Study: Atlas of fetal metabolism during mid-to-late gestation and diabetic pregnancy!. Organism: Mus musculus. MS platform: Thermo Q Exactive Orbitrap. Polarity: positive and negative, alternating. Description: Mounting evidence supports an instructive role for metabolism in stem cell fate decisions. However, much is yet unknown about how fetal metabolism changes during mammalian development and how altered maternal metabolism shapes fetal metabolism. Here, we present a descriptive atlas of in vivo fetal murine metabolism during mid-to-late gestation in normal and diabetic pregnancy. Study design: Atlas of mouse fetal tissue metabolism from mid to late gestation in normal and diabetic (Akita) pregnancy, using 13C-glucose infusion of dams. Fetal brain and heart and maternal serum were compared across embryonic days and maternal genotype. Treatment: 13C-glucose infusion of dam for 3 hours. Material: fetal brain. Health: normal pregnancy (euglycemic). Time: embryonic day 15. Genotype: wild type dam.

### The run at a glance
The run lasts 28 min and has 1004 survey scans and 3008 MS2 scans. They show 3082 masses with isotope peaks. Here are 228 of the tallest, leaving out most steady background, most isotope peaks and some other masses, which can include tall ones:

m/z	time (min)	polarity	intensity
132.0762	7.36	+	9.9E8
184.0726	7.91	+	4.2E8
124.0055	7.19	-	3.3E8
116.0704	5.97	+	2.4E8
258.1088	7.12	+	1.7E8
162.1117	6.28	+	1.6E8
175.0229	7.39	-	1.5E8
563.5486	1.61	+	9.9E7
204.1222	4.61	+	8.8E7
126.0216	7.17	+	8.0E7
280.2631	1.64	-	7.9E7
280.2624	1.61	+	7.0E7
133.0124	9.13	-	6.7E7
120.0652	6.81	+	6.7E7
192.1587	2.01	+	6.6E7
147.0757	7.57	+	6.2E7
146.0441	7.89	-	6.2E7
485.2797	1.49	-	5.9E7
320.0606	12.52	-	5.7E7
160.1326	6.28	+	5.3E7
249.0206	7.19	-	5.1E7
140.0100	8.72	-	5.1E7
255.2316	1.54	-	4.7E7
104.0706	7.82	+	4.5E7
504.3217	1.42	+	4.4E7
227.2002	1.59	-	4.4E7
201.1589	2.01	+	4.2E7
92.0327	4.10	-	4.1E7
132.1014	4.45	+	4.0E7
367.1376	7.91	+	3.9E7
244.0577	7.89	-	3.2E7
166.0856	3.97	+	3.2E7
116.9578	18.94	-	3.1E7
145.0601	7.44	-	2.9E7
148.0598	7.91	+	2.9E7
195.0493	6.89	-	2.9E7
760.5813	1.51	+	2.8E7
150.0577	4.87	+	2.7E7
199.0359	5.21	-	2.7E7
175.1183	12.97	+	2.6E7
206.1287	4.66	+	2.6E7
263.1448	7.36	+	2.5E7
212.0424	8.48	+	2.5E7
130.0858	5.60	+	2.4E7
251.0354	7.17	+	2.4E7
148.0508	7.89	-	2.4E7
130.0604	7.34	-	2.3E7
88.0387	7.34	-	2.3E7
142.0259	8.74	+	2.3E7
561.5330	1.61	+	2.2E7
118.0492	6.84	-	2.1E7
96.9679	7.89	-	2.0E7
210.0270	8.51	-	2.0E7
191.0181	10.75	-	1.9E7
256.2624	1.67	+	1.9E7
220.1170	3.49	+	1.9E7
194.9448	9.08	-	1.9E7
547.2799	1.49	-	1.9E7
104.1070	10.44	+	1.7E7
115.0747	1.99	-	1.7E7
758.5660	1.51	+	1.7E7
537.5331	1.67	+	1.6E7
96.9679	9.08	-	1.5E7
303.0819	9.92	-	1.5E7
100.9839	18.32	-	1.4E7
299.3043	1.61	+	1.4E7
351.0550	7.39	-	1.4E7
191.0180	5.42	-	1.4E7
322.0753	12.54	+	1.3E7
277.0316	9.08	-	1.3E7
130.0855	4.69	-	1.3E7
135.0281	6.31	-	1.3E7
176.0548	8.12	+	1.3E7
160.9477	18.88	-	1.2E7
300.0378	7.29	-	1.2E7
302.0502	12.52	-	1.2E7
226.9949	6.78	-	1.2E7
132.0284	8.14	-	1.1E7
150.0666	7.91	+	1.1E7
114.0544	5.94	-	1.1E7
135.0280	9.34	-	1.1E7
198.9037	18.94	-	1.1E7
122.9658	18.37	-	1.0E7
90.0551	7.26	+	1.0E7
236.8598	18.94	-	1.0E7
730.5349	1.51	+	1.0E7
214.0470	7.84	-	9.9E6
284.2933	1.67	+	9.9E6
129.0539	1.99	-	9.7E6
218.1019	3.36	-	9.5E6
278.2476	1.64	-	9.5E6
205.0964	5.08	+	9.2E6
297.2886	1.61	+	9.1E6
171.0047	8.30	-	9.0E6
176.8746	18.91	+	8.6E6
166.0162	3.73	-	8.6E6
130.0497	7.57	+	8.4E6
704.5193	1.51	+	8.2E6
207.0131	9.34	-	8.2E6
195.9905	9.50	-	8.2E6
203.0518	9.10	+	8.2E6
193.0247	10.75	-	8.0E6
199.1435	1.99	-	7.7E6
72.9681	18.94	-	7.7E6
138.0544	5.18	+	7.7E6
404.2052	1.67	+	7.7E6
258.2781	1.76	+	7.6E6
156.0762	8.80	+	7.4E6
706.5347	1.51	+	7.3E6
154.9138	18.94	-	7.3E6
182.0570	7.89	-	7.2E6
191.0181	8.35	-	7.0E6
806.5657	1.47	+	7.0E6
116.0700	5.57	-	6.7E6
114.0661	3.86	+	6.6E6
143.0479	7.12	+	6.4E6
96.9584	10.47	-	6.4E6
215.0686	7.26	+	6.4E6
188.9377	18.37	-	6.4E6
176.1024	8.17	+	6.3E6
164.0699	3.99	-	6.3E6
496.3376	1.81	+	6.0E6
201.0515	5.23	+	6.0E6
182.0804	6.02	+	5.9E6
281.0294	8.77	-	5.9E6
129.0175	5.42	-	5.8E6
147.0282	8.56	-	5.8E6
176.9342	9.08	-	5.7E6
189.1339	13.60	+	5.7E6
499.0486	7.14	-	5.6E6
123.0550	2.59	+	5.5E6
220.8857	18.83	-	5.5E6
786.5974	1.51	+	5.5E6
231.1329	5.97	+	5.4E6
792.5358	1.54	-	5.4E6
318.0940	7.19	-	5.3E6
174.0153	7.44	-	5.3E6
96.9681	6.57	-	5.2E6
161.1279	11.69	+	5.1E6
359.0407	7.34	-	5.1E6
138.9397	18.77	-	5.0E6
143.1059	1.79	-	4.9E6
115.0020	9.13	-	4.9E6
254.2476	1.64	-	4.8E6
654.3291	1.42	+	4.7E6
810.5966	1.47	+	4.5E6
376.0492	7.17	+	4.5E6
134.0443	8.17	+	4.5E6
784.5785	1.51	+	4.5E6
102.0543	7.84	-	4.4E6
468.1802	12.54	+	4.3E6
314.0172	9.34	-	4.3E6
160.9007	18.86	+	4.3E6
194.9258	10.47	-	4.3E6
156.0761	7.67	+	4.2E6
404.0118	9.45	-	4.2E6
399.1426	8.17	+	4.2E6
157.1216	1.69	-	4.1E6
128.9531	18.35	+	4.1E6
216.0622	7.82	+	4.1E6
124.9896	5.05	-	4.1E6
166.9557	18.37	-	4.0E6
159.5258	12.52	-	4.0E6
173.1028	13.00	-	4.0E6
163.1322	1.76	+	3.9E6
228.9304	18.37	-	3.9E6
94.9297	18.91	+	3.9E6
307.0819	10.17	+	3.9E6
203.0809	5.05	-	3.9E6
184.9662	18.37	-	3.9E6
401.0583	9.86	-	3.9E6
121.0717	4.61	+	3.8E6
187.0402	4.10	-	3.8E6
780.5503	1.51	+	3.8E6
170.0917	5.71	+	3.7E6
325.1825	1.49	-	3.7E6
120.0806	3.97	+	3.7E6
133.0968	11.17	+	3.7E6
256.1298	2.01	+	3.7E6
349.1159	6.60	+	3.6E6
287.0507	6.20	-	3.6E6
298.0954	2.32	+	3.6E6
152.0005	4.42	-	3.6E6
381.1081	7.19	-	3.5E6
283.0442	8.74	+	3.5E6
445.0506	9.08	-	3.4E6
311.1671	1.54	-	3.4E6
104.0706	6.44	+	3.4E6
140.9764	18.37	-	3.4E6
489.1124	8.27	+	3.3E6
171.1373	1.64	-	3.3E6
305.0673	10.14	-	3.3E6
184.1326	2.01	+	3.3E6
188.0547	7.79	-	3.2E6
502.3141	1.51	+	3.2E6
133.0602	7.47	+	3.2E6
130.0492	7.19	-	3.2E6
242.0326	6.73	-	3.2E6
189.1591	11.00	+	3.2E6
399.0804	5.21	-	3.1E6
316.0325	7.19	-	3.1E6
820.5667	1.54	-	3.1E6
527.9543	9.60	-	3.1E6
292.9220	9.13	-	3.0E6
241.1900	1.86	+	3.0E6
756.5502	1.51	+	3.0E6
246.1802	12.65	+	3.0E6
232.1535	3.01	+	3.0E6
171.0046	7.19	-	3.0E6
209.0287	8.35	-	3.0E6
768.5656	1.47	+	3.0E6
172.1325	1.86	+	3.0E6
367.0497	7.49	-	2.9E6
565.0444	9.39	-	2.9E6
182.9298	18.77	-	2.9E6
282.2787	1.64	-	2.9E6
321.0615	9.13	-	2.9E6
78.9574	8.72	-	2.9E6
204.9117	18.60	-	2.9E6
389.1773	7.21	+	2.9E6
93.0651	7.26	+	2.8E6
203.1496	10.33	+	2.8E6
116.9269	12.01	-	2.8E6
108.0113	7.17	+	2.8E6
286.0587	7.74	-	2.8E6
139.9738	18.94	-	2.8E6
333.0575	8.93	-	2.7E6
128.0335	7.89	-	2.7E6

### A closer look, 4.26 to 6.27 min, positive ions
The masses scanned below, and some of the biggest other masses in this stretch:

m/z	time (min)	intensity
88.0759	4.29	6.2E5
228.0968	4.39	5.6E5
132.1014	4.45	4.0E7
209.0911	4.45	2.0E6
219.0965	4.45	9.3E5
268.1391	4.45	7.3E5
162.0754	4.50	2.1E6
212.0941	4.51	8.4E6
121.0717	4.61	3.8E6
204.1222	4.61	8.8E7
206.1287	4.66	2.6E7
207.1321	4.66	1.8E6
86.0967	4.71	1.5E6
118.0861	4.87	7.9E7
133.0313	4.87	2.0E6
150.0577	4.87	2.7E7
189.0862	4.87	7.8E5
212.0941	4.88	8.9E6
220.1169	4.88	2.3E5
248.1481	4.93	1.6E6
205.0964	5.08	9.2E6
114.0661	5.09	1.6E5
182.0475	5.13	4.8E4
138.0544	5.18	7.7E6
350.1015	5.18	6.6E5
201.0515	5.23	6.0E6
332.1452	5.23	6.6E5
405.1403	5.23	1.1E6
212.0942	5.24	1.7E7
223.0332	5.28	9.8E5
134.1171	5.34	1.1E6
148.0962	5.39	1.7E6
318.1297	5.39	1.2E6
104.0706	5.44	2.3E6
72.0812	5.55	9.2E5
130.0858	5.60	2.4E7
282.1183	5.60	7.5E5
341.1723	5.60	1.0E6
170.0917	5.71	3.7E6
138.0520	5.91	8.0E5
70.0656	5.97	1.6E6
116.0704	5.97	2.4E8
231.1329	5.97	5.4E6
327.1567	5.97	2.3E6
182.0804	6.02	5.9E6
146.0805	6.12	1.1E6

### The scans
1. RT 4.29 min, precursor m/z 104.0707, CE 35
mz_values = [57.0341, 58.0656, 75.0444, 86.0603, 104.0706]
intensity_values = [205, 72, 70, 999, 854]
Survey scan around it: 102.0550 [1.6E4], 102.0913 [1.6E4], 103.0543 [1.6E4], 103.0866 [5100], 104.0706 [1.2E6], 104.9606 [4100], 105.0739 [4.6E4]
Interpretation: [M+H]+ of C4H9NO2; a weak lead is 3-aminoisobutanoic acid, CC(CN)C(=O)O or something close to it.
Peaks: 57.0341 C3H5O+ (loss of CH5NO); 58.0656 C3H8N+ (loss of CH2O2); 75.0444 C3H7O2+ (loss of CH3N); 86.0603 C4H8NO+ (loss of H2O); 104.0706 precursor
Candidates for C4H9NO2 [M+H]+, with the chance of each: 0.39 3-aminoisobutanoic acid, CC(CN)C(=O)O; 0.61 not listed

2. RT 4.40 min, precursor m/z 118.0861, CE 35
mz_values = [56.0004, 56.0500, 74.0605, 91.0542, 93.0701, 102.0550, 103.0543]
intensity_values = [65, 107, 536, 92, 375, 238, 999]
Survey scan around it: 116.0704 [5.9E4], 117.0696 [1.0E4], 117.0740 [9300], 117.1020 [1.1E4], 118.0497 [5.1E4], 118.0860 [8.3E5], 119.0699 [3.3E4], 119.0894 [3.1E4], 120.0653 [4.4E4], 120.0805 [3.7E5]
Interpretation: Ion formula C5H12NO2+; adduct and structure open. Some main peaks are unassigned, so the spectrum may be mixed.

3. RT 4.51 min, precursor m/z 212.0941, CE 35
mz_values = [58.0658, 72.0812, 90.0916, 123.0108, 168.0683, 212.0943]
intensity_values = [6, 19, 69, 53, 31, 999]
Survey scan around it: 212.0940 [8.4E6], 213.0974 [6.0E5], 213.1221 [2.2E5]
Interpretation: Ion formula C7H18NO4S+; adduct and structure open.
Peaks: 58.0658 C3H8N+; 72.0812 C4H10N+; 90.0916 C4H12NO+; 123.0108 C3H7O3S+ (loss of C4H11NO); 168.0683 C5H14NO3S+ (loss of C2H4O); 212.0943 precursor

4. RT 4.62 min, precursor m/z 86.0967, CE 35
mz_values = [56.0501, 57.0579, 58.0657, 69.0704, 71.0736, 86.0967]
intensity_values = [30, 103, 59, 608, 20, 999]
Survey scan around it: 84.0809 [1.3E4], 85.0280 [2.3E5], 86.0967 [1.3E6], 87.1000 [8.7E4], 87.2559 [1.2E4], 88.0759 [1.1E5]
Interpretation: Ion C5H12N+, likely [M+H]+ of C5H11N; structure open.
Peaks: 56.0501 C3H6N+ (loss of C2H6); 58.0657 C3H8N+ (loss of C2H4); 69.0704 C5H9+ (loss of NH3); 86.0967 precursor

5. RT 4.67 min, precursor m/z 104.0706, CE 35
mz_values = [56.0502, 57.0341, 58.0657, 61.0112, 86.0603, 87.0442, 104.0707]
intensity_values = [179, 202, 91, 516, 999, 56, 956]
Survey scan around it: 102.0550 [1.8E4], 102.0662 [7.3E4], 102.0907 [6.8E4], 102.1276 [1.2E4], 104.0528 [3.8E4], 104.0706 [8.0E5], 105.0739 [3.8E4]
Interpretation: Tentatively 3-aminoisobutanoic acid, CC(CN)C(=O)O (C4H9NO2, [M+H]+).
Peaks: 56.0502 C3H6N+ (loss of CH4O2); 57.0341 C3H5O+ (loss of CH5NO); 58.0657 C3H8N+ (loss of CH2O2); 86.0603 C4H8NO+ (loss of H2O); 87.0442 C4H7O2+ (loss of NH3); 104.0707 precursor
Candidates for C4H9NO2 [M+H]+, with the chance of each: 0.61 3-aminoisobutanoic acid, CC(CN)C(=O)O; 0.39 not listed

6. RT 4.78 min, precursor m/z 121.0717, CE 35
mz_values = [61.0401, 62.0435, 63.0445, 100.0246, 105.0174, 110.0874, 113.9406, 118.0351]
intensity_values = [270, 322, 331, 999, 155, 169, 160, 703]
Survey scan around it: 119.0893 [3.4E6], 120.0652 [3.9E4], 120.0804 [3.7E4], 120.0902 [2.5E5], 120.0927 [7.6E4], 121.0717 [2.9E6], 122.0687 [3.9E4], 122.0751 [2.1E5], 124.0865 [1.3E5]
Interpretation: Formula: undetermined. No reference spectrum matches.

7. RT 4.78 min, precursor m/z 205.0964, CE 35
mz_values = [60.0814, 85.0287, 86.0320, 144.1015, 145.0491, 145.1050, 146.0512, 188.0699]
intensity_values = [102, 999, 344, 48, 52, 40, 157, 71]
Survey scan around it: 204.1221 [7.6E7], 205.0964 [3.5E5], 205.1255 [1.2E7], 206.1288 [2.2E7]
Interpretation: [M+H]+ of C11H12N2O2, probably Tryptophan, NC(Cc1c[nH]c2ccccc12)C(=O)O. This scan alone may not settle the call. The spectrum may be mixed.
Peaks: 85.0287 C4H5O2+; 188.0699 C11H10NO2+ (loss of NH3)
Candidates for C11H12N2O2 [M+H]+, with the chance of each: 0.82 Tryptophan, NC(Cc1c[nH]c2ccccc12)C(=O)O; 0.18 not listed

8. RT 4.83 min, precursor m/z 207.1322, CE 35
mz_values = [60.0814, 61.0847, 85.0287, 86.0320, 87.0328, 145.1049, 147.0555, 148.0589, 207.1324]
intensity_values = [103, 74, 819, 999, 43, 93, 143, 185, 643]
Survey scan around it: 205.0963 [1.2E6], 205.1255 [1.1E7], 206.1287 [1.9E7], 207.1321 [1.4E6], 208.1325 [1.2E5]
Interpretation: Losses from the precursor: C3H9N to 148.0589. Formula: undetermined. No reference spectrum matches.

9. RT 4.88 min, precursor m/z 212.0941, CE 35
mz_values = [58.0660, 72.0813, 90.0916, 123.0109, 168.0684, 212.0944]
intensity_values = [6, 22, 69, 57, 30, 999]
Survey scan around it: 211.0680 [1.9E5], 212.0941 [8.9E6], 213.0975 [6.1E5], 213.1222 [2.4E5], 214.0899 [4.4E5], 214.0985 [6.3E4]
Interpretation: Ion formula C7H18NO4S+; adduct and structure open. Class: Organic sulfonic acids and derivatives.
Peaks: 58.0660 C3H8N+; 72.0813 C4H10N+; 90.0916 C4H12NO+; 123.0109 C3H7O3S+ (loss of C4H11NO); 168.0684 C5H14NO3S+ (loss of C2H4O); 212.0944 precursor

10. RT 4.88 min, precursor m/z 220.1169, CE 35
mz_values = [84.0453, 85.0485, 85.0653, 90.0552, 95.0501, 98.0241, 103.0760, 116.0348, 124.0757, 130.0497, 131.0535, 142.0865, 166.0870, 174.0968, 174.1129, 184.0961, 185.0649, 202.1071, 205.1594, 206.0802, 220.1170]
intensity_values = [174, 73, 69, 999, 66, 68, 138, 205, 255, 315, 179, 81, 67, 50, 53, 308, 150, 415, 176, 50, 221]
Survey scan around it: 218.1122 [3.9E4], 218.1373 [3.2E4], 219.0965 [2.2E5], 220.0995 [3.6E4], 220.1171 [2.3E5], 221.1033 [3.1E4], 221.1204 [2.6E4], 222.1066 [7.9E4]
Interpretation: [M+H]+ of C9H17NO5, probably pantothenic acid, CC(C)(CO)C(O)C(=O)NCCC(=O)O. Class: Organooxygen compounds.
Peaks: 84.0453 C4H6NO+; 85.0653 C5H9O+; 90.0552 C3H8NO2+; 98.0241 C4H4NO2+; 103.0760 C5H11O2+ (*C(O)C(C)(C)CO); 116.0348 C4H6NO3+ (*C(=O)NCCC(=O)O); 124.0757 C7H10NO+; 130.0497 C5H8NO3+ (loss of C4H10O2); 142.0865 C7H12NO2+ (loss of C2H6O3); 166.0870 C9H12NO2+ (loss of 3 H2O); 174.1129 C8H16NO3+ (loss of CH2O2); 184.0961 C9H14NO3+ (loss of 2 H2O); 202.1071 C9H16NO4+ (loss of H2O); 220.1170 precursor
Candidates for C9H17NO5 [M+H]+, with the chance of each: 0.90 pantothenic acid, CC(C)(CO)C(O)C(=O)NCCC(=O)O; 0.10 not listed

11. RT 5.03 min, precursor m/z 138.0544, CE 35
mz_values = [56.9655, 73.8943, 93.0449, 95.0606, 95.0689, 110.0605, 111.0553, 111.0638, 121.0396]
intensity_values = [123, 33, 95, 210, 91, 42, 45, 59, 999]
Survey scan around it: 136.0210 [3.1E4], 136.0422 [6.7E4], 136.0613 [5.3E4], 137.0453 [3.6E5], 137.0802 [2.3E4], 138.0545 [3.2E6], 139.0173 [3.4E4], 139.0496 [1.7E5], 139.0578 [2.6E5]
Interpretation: Ion formula C7H8NO2+; adduct and structure open. This scan alone may not settle the call. Some main peaks are unassigned, so the spectrum may be mixed.

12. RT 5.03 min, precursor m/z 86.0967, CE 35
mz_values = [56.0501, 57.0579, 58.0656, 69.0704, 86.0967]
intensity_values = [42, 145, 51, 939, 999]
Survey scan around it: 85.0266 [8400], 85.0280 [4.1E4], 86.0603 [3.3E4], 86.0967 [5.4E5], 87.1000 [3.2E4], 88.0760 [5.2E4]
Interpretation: Ion C5H12N+, likely [M+H]+ of C5H11N; structure open.
Peaks: 56.0501 C3H6N+ (loss of C2H6); 58.0656 C3H8N+ (loss of C2H4); 69.0704 C5H9+ (loss of NH3); 86.0967 precursor

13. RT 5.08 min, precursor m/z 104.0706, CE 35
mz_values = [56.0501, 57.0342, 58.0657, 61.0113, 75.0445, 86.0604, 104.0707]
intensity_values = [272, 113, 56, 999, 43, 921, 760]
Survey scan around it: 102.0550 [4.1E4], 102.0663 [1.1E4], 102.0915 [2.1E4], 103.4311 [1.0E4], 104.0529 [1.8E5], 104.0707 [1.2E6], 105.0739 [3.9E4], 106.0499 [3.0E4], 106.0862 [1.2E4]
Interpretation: Ion formula C4H10NO2+; adduct and structure open.
Peaks: 56.0501 C3H6N+ (loss of CH4O2); 57.0342 C3H5O+ (loss of CH5NO); 58.0657 C3H8N+ (loss of CH2O2); 75.0445 C3H7O2+ (loss of CH3N); 86.0604 C4H8NO+ (loss of H2O); 104.0707 precursor

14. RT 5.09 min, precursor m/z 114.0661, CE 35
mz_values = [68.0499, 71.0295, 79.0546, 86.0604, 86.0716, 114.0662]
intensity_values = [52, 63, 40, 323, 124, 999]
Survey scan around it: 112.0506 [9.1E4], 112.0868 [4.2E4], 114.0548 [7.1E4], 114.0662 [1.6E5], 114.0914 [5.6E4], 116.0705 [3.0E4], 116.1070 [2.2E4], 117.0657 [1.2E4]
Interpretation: Ion C4H8N3O+, likely [M+H]+ of C4H7N3O; structure open.

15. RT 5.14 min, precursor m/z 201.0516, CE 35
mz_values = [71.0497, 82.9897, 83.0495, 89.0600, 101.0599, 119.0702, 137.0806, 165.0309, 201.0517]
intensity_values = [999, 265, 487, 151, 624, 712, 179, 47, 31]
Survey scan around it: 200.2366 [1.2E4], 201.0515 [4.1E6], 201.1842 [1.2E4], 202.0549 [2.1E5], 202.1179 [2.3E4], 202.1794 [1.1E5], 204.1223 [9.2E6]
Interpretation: [M+H]+ of C5H13O6P, probably OCC(CO)(CO)COP(O)O.
Peaks: 71.0497 C4H7O+; 82.9897 H4O3P+; 83.0495 C5H7O+; 89.0600 C4H9O2+; 101.0599 C5H9O2+; 119.0702 C5H11O3+ (*CC(CO)(CO)CO); 165.0309 C5H10O4P+ (loss of 2 H2O); 201.0517 precursor
Candidates for C5H13O6P [M+H]+, with the chance of each: 0.72 OCC(CO)(CO)COP(O)O; 0.28 not listed

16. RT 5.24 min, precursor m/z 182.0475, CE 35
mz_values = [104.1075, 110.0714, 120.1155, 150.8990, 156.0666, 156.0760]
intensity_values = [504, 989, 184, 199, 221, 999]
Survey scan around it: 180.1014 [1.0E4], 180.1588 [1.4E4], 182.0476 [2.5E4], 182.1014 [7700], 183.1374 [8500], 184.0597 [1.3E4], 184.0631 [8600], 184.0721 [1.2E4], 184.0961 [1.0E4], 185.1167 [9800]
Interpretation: Formula: undetermined. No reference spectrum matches.

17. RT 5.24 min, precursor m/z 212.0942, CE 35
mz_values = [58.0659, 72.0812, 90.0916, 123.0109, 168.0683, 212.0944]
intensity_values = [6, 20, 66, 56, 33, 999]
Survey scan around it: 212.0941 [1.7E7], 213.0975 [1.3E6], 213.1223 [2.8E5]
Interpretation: Ion formula C7H18NO4S+; adduct and structure open. Class: Organic sulfonic acids and derivatives.
Peaks: 58.0659 C3H8N+; 72.0812 C4H10N+; 90.0916 C4H12NO+; 123.0109 C3H7O3S+ (loss of C4H11NO); 168.0683 C5H14NO3S+ (loss of C2H4O); 212.0944 precursor

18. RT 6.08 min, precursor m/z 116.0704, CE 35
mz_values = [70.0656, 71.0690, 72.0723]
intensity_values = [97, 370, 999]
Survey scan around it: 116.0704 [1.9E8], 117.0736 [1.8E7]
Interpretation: Best ion formula, uncertain: C5H10NO2+. This scan alone may not settle the call. Some main peaks are unassigned, so the spectrum may be mixed.

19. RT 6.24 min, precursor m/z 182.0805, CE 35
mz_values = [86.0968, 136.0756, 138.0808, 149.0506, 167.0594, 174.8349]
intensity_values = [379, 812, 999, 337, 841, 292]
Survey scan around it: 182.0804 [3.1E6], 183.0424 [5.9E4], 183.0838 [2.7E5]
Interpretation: Ion formula C9H12NO3+; adduct and structure open. Some main peaks are unassigned, so the spectrum may be mixed.

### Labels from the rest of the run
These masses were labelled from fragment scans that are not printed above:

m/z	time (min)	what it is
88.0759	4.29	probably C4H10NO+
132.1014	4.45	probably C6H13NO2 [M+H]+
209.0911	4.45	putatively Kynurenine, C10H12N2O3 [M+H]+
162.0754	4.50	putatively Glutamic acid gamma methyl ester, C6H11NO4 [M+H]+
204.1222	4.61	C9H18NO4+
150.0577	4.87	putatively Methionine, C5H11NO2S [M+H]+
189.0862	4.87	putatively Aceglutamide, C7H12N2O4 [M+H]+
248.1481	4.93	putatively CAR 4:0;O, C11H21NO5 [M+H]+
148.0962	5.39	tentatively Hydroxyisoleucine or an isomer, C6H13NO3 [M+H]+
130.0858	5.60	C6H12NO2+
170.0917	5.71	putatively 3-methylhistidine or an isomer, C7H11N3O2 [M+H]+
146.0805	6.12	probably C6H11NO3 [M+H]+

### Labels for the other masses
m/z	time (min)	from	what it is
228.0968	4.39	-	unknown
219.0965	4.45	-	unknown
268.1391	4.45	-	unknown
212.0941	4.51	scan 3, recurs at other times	C7H18NO4S+ (perhaps background, or a peak's tail)
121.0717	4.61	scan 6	unknown
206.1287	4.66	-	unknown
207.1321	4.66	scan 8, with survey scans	probably an isotope peak of 206.1287
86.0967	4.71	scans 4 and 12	probably C5H11N [M+H]+
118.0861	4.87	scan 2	probably C5H12NO2+ (the spectrum may be mixed)
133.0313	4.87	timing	probably [M+H-NH3]+ of the molecule that gives 150.0577 (putatively Methionine)
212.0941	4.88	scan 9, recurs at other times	C7H18NO4S+ (perhaps background, or a peak's tail)
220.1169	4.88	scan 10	likely pantothenic acid, C9H17NO5 [M+H]+
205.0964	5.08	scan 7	likely Tryptophan, C11H12N2O2 [M+H]+ (the spectrum may be mixed)
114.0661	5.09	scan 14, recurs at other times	probably C4H7N3O [M+H]+ (perhaps background, or a peak's tail)
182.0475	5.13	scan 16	unknown
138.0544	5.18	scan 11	probably C7H8NO2+ (the spectrum may be mixed)
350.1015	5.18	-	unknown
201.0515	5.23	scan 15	likely OCC(CO)(CO)COP(O)O, C5H13O6P [M+H]+, usually a lab contaminant
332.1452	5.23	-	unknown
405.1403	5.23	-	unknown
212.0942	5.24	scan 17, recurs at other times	C7H18NO4S+ (perhaps background, or a peak's tail)
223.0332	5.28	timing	probably [M+Na]+ of the molecule that gives 201.0515 (likely OCC(CO)(CO)COP(O)O), usually a lab contaminant
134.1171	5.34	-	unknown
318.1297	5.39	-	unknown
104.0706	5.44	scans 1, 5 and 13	tentatively 3-aminoisobutanoic acid or an isomer, C4H9NO2 [M+H]+
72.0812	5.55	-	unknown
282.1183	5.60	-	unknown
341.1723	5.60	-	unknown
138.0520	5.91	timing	probably [M+Na]+ of the molecule that gives 116.0704 (tentatively C5H9NO2)
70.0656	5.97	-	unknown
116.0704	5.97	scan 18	tentatively C5H10NO2+ (the spectrum may be mixed), which with 138.0520 and 231.1329 fits [M+H]+ of C5H9NO2
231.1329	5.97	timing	probably [2M+H]+ of the molecule that gives 116.0704 (tentatively C5H9NO2)
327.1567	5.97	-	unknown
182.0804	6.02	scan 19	probably C9H12NO3+ (the spectrum may be mixed)

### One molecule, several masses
- At 4.87 min, 2 masses probably come from one molecule, putatively Methionine (C5H11NO2S): 150.0577 [M+H]+ and 133.0313 [M+H-NH3]+.
- At 5.23 min, 2 masses probably come from one molecule, likely OCC(CO)(CO)COP(O)O (C5H13O6P), usually a lab contaminant: 201.0515 [M+H]+ and 223.0332 [M+Na]+.
- At 5.97 min, 3 masses probably come from one molecule, C5H9NO2: 116.0704 [M+H]+, 138.0520 [M+Na]+ and 231.1329 [2M+H]+.